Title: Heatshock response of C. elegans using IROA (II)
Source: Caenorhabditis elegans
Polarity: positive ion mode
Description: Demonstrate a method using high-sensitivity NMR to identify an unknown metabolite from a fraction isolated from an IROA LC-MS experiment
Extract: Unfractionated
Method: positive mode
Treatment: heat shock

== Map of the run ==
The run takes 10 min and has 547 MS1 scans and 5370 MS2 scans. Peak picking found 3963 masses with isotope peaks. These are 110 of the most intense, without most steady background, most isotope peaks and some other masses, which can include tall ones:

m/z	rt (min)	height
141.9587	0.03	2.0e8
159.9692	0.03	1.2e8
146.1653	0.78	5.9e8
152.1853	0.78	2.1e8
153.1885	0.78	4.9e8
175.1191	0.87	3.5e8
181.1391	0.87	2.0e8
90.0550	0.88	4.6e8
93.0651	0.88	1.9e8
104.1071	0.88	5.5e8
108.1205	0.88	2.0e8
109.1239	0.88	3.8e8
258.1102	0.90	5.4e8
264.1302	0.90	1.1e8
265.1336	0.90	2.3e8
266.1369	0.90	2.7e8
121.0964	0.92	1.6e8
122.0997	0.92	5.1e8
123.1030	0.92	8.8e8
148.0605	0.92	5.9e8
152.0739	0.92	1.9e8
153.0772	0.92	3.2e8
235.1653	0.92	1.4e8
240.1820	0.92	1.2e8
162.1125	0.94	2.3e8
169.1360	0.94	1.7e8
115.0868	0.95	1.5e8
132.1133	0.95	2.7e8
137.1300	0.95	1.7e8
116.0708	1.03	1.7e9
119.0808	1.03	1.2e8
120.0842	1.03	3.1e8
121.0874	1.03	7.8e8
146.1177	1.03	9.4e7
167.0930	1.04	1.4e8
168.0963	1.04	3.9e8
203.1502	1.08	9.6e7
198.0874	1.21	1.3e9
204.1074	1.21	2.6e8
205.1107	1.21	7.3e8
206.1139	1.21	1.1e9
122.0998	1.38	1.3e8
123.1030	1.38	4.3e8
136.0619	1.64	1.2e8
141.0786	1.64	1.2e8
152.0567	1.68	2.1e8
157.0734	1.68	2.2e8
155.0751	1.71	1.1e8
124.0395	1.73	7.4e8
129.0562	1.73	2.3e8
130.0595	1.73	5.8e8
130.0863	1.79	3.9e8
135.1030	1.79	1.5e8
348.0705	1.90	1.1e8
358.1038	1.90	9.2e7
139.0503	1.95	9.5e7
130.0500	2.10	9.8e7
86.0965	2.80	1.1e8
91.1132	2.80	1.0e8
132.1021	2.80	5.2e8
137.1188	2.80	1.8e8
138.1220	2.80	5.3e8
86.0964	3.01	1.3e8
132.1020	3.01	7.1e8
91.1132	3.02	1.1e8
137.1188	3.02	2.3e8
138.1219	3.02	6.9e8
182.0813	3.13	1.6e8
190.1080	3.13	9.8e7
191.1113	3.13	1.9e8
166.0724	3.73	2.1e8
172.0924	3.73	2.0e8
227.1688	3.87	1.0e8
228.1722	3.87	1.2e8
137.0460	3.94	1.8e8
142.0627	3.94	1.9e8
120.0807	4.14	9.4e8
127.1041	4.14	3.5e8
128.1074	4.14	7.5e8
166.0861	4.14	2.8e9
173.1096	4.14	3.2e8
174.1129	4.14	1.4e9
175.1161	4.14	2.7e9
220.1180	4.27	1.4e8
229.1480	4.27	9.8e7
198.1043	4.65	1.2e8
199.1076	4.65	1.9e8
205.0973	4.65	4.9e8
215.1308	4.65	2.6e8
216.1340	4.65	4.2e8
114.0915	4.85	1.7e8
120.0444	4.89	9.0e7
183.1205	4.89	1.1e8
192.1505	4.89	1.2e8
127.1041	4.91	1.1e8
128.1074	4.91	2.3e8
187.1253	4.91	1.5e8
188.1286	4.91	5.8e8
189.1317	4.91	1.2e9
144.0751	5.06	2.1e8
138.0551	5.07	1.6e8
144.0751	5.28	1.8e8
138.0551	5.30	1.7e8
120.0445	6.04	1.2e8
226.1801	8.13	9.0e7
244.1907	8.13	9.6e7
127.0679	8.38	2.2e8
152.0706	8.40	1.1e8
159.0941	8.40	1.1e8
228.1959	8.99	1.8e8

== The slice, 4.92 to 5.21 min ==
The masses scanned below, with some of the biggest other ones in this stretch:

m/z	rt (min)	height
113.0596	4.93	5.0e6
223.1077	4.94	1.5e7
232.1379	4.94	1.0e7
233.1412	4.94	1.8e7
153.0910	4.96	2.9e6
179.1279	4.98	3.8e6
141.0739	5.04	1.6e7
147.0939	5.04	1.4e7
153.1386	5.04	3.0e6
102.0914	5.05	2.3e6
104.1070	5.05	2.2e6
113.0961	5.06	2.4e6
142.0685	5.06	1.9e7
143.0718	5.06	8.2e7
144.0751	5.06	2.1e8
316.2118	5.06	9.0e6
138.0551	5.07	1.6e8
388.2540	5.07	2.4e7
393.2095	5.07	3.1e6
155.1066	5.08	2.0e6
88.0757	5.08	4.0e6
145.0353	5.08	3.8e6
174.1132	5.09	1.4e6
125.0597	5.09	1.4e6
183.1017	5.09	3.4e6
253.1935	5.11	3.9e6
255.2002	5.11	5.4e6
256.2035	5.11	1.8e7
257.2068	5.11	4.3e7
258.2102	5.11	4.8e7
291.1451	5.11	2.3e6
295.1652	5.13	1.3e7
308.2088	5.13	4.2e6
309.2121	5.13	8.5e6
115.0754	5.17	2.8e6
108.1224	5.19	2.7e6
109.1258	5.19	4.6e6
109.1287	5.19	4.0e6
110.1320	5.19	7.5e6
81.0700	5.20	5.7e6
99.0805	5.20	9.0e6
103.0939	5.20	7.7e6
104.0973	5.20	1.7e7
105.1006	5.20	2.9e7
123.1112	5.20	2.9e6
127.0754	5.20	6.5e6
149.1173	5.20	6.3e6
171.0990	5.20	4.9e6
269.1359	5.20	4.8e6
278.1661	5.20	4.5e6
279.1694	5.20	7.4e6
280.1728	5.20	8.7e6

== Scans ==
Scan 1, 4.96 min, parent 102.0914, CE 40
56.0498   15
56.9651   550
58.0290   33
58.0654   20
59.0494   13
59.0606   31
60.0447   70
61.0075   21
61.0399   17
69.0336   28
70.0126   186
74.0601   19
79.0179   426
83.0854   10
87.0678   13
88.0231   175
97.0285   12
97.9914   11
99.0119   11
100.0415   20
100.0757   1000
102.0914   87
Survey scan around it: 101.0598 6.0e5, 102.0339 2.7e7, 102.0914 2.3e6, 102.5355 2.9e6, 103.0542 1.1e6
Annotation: Ion formula C5H12NO+; adduct and structure open. Much of the strong signal is not assigned to this ion. The spectrum may be mixed.

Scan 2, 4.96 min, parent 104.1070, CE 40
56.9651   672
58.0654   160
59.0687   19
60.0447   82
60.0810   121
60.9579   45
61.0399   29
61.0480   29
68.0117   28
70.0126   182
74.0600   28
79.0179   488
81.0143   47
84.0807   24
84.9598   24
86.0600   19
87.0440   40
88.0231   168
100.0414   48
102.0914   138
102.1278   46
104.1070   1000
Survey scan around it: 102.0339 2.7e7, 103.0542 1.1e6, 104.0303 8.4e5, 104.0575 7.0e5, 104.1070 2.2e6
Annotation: Low-mass fragments fit 102.0914 C5H12NO+, 60.0810 C3H10N+, 60.0447 C2H6NO+, 58.0654 C3H8N+. No formula scored well. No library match. The spectrum may be mixed.

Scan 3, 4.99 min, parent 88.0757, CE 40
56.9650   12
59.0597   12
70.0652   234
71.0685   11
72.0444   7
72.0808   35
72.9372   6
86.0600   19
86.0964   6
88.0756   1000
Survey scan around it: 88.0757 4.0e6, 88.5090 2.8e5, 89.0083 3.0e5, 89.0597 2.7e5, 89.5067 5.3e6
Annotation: Ion formula C4H10NO+; adduct and structure open.
Peak assignments: 88.0756 = C4H10NO+ (precursor); 70.0652 = C4H8N+ loss of H2O

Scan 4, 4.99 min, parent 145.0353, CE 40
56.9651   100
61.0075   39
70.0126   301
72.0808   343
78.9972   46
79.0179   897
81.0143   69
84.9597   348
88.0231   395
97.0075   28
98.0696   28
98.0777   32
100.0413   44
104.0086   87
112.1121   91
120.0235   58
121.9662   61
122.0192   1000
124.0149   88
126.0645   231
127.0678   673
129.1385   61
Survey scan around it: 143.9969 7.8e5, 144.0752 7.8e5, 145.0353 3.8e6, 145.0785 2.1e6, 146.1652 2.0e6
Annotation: Low-mass fragments fit 79.0179 C5H3O+. No formula scored well. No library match.

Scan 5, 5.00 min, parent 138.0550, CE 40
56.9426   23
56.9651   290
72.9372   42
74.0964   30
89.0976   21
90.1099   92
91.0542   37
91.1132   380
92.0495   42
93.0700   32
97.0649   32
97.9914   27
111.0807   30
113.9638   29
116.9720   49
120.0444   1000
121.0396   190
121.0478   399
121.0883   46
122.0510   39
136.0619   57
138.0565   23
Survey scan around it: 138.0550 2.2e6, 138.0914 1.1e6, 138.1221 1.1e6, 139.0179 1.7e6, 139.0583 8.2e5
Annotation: Neutral losses: H2O to 120.0444. No formula scored well. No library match. The spectrum may be mixed.

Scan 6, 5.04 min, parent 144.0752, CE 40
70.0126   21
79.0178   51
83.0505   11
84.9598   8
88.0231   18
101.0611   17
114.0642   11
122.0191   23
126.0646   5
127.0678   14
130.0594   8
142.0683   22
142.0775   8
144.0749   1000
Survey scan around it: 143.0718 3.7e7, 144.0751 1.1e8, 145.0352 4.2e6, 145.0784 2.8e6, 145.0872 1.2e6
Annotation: Neutral losses: CH2O to 114.0642. No formula scored well. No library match.

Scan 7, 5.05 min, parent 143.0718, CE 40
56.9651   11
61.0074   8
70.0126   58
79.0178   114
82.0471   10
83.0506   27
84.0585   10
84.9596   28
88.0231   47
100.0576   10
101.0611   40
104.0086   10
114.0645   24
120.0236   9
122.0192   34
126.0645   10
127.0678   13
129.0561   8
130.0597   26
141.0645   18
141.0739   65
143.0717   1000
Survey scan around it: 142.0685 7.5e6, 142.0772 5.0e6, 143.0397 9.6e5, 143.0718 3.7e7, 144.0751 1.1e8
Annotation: Neutral losses: C2H2O to 101.0611, C2H4O2 to 83.0506. No formula scored well. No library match.

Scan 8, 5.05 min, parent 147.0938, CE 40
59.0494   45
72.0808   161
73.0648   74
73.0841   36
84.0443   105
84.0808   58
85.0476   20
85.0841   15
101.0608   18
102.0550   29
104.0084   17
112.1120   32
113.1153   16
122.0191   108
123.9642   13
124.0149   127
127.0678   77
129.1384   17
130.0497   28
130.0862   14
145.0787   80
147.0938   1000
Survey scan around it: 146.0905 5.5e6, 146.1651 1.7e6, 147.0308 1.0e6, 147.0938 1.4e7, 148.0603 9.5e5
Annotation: Low-mass fragments fit 84.0808 C5H10N+, 72.0808 C4H10N+. Often a marker: 84.0808 (lysine or pipecolate immonium); isomers are possible. No formula scored well. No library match.

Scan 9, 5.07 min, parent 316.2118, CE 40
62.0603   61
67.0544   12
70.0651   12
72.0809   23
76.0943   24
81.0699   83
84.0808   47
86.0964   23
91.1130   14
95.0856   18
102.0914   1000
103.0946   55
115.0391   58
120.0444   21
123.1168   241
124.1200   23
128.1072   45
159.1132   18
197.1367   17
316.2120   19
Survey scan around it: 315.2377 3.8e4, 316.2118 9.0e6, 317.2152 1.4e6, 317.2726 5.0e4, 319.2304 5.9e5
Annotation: Likely formula C16H29NO5 ([M+H]+, ion C16H30NO5+). Class: Fatty Acyls.
Candidates for C16H29NO5 [M+H]+, with the chance of each: COC(=O)CCC(=O)OCCN1C(C)(C)CC(O)CC1(C)C, p=11%; CC1(C)CC(OC(=O)CCCC(=O)O)CC(C)(C)N1CCO (in silico), p=3%; COC(=O)CCC(=O)OC1CC(C)(C)N(CCO)C(C)(C)C1 (in silico), p=3%; none of these, p=83%
Peak assignments: 316.2120 = C16H30NO5+ (precursor); 128.1072 = C7H14NO+; 123.1168 = C9H15+; 115.0391 = C5H7O3+; 102.0914 = C5H12NO+; 84.0808 = C5H10N+; 81.0699 = C6H9+; 62.0603 = C2H8NO+

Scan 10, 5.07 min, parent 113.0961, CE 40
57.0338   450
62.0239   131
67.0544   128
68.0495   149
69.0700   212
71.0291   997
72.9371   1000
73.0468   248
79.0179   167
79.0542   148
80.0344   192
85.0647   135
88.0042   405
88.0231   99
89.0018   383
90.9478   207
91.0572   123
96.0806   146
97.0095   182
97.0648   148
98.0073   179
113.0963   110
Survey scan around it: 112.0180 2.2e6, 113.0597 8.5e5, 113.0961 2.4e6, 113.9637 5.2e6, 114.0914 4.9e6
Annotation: Likely formula C7H12O ([M+H]+, ion C7H13O+). Much of the strong signal is not assigned to this ion.

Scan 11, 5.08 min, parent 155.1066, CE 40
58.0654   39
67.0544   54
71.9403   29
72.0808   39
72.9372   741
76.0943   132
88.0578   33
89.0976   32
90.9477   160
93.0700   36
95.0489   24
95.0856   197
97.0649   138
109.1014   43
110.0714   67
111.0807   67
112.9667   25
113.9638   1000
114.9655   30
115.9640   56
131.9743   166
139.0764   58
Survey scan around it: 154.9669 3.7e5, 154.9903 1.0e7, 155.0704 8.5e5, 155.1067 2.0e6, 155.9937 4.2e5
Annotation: Likely formula C9H14O2 ([M+H]+, ion C9H15O2+). Much of the strong signal is not assigned to this ion. The spectrum may be mixed.

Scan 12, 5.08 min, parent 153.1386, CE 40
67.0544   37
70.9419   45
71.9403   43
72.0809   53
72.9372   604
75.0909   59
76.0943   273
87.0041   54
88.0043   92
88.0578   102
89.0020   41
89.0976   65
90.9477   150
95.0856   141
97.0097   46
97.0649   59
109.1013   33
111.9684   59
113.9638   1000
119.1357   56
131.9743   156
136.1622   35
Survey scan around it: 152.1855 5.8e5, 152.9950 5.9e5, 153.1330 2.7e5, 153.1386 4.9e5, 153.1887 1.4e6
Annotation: Low-mass fragments fit 95.0856 C7H11+, 72.0809 C4H10N+. No formula scored well. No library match. The spectrum may be mixed.

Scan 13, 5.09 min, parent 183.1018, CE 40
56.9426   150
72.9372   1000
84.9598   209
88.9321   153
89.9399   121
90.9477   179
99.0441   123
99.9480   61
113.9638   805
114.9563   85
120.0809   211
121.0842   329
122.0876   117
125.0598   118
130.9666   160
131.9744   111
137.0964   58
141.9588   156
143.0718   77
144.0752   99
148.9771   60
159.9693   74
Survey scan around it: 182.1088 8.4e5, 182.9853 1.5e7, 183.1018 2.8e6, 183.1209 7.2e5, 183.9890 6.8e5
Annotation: Low-mass fragments fit 137.0964 C9H13O+, 125.0598 C7H9O2+, 120.0809 C8H10N+, 99.0441 C5H7O2+. Often a marker: 120.0809 (phenylalanine immonium); isomers are possible. No formula scored well. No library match. The spectrum may be mixed.

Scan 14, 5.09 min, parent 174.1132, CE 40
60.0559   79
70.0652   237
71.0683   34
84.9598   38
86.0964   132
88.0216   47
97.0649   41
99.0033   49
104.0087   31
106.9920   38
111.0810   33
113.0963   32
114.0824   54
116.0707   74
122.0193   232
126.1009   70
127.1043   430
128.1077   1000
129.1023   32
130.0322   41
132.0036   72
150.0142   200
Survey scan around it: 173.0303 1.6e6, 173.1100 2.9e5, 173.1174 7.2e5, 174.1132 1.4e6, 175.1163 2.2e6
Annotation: Neutral losses: CH2O2 to 128.1077. Low-mass fragments fit 116.0707 C5H10NO2+, 86.0964 C5H12N+, 70.0652 C4H8N+. Often a marker: 70.0652 (proline immonium); isomers are possible. No formula scored well. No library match.

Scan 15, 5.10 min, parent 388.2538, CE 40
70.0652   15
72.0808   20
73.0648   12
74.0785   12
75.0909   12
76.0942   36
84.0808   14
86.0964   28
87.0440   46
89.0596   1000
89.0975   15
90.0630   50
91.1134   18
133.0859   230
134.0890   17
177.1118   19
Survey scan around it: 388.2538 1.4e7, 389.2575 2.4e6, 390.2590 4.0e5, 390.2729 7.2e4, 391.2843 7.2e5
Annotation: [M+NH4]+ of C16H34O9, probably Octaethylene glycol, OCCOCCOCCOCCOCCOCCOCCOCCO.
Candidates for C16H34O9 [M+NH4]+, with the chance of each: Octaethylene glycol, OCCOCCOCCOCCOCCOCCOCCOCCO, p=89%; none of these, p=11%
Peak assignments: 133.0859 = C6H13O3+ (piece *CCOCCOCCO); 89.0596 = C4H9O2+ (piece *CCOCCO); 87.0440 = C4H7O2+

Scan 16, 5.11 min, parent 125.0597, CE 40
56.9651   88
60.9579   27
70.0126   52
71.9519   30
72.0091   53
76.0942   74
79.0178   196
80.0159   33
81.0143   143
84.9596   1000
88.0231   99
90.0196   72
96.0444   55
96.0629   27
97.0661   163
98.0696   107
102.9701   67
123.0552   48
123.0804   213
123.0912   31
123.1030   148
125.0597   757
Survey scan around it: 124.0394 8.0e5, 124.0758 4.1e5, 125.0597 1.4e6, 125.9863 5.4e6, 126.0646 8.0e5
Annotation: Neutral losses: C2H6O to 79.0178. Low-mass fragments fit 96.0444 C5H6NO+, 79.0178 C5H3O+. No formula scored well. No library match.

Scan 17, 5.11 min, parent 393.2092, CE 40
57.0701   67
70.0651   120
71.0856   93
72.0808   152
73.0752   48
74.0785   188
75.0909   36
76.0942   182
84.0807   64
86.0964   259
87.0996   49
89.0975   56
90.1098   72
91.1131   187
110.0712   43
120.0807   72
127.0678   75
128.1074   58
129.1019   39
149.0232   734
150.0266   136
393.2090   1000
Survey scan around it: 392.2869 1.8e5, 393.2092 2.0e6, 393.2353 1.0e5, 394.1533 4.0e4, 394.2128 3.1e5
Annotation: Appears at about the same time as scan 15, and the two masses fit one molecule, C16H34O9, as [M+NH4]+ there and [M+Na]+ here. Without that clue: Low-mass fragments fit 129.1019 C6H13N2O+, 128.1074 C7H14NO+, 120.0807 C8H10N+, 110.0712 C5H8N3+, 86.0964 C5H12N+, 84.0807 C5H10N+, 72.0808 C4H10N+, 71.0856 C5H11+, 70.0651 C4H8N+, 57.0701 C4H9+. Often a marker: 86.0964 (leucine or isoleucine immonium), 70.0651 (proline immonium); isomers are possible. No formula scored well. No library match.

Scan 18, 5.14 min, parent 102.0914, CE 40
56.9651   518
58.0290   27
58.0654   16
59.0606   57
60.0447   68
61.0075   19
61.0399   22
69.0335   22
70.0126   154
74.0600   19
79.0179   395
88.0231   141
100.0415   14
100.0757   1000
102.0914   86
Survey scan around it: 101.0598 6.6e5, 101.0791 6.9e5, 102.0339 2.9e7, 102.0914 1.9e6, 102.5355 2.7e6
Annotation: Ion formula C5H12NO+; adduct and structure open. Much of the strong signal is not assigned to this ion. The spectrum may be mixed.

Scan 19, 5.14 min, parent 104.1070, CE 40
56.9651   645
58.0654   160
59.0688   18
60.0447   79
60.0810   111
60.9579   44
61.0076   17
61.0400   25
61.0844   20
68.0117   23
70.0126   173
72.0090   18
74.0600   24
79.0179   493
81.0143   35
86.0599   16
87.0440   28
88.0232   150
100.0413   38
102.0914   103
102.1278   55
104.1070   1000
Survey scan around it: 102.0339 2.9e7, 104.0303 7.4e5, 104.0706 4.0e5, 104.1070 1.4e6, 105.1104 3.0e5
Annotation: Low-mass fragments fit 102.0914 C5H12NO+, 60.0810 C3H10N+, 60.0447 C2H6NO+, 58.0654 C3H8N+. No formula scored well. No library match. The spectrum may be mixed.

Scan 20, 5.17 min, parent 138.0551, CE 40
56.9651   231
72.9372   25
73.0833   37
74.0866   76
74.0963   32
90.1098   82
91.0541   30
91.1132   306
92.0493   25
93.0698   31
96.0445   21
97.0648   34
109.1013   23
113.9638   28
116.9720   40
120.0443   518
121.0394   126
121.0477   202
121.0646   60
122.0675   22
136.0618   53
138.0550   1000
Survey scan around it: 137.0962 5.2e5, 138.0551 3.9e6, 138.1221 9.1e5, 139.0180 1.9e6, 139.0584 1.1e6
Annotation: Neutral losses: H2O to 120.0443. Low-mass fragments fit 91.0541 C7H7+. No formula scored well. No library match.

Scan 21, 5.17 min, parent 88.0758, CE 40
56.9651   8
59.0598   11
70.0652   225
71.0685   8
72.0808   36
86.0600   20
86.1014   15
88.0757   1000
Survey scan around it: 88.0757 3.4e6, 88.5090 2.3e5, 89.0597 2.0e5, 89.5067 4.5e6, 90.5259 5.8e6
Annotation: Likely formula C4H9NO ([M+H]+, ion C4H10NO+).
Peak assignments: 88.0757 = C4H10NO+ (precursor); 70.0652 = C4H8N+ loss of H2O

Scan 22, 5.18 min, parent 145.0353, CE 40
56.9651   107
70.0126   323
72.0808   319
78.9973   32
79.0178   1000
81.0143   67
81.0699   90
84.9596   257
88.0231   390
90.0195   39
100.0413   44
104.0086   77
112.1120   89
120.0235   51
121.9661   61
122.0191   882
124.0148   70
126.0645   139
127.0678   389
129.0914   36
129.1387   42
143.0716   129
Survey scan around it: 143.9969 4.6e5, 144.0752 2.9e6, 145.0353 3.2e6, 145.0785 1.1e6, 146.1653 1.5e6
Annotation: Low-mass fragments fit 79.0178 C5H3O+. No formula scored well. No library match.

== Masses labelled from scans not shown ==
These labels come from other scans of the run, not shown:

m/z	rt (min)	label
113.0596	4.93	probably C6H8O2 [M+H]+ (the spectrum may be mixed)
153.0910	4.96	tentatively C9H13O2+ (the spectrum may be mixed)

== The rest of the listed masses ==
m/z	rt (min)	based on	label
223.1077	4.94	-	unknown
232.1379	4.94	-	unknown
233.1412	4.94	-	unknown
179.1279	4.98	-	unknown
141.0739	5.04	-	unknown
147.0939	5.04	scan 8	unknown
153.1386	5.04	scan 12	unknown
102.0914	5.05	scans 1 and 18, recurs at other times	probably C5H12NO+ (the spectrum may be mixed) (perhaps background, or a peak's tail)
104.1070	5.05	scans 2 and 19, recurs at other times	unknown (perhaps background, or a peak's tail)
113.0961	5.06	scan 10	probably C7H12O [M+H]+ (the spectrum may be mixed)
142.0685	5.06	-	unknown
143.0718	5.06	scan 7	unknown
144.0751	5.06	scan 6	unknown
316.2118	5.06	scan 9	probably C16H29NO5 [M+H]+
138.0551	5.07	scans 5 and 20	unknown
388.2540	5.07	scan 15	likely Octaethylene glycol, C16H34O9 [M+NH4]+, usually a lab contaminant
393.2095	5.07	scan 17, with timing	probably [M+Na]+ of the molecule that gives 388.2540 (likely Octaethylene glycol), usually a lab contaminant
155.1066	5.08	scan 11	probably C9H14O2 [M+H]+ (the spectrum may be mixed)
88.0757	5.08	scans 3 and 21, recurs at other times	probably C4H9NO [M+H]+ (perhaps background, or a peak's tail)
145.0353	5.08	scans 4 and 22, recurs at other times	unknown (perhaps background, or a peak's tail)
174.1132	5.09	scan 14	unknown
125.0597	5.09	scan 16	unknown
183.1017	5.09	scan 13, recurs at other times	unknown (perhaps background, or a peak's tail)
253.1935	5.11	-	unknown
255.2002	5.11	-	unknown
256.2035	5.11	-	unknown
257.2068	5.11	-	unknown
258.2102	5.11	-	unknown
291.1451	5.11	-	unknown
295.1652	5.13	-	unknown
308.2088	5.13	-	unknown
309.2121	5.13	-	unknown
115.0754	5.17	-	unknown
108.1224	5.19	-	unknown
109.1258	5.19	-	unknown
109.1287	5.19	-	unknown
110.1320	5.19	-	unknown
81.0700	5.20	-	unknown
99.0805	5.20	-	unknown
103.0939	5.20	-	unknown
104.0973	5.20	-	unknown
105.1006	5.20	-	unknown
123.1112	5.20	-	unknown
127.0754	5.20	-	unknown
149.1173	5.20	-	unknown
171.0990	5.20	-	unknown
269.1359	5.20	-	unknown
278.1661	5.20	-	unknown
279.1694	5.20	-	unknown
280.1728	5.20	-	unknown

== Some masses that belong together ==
- At 5.07 min, 2 masses probably come from one molecule, likely Octaethylene glycol (C16H34O9), usually a lab contaminant: 388.2540 [M+NH4]+ and 393.2095 [M+Na]+.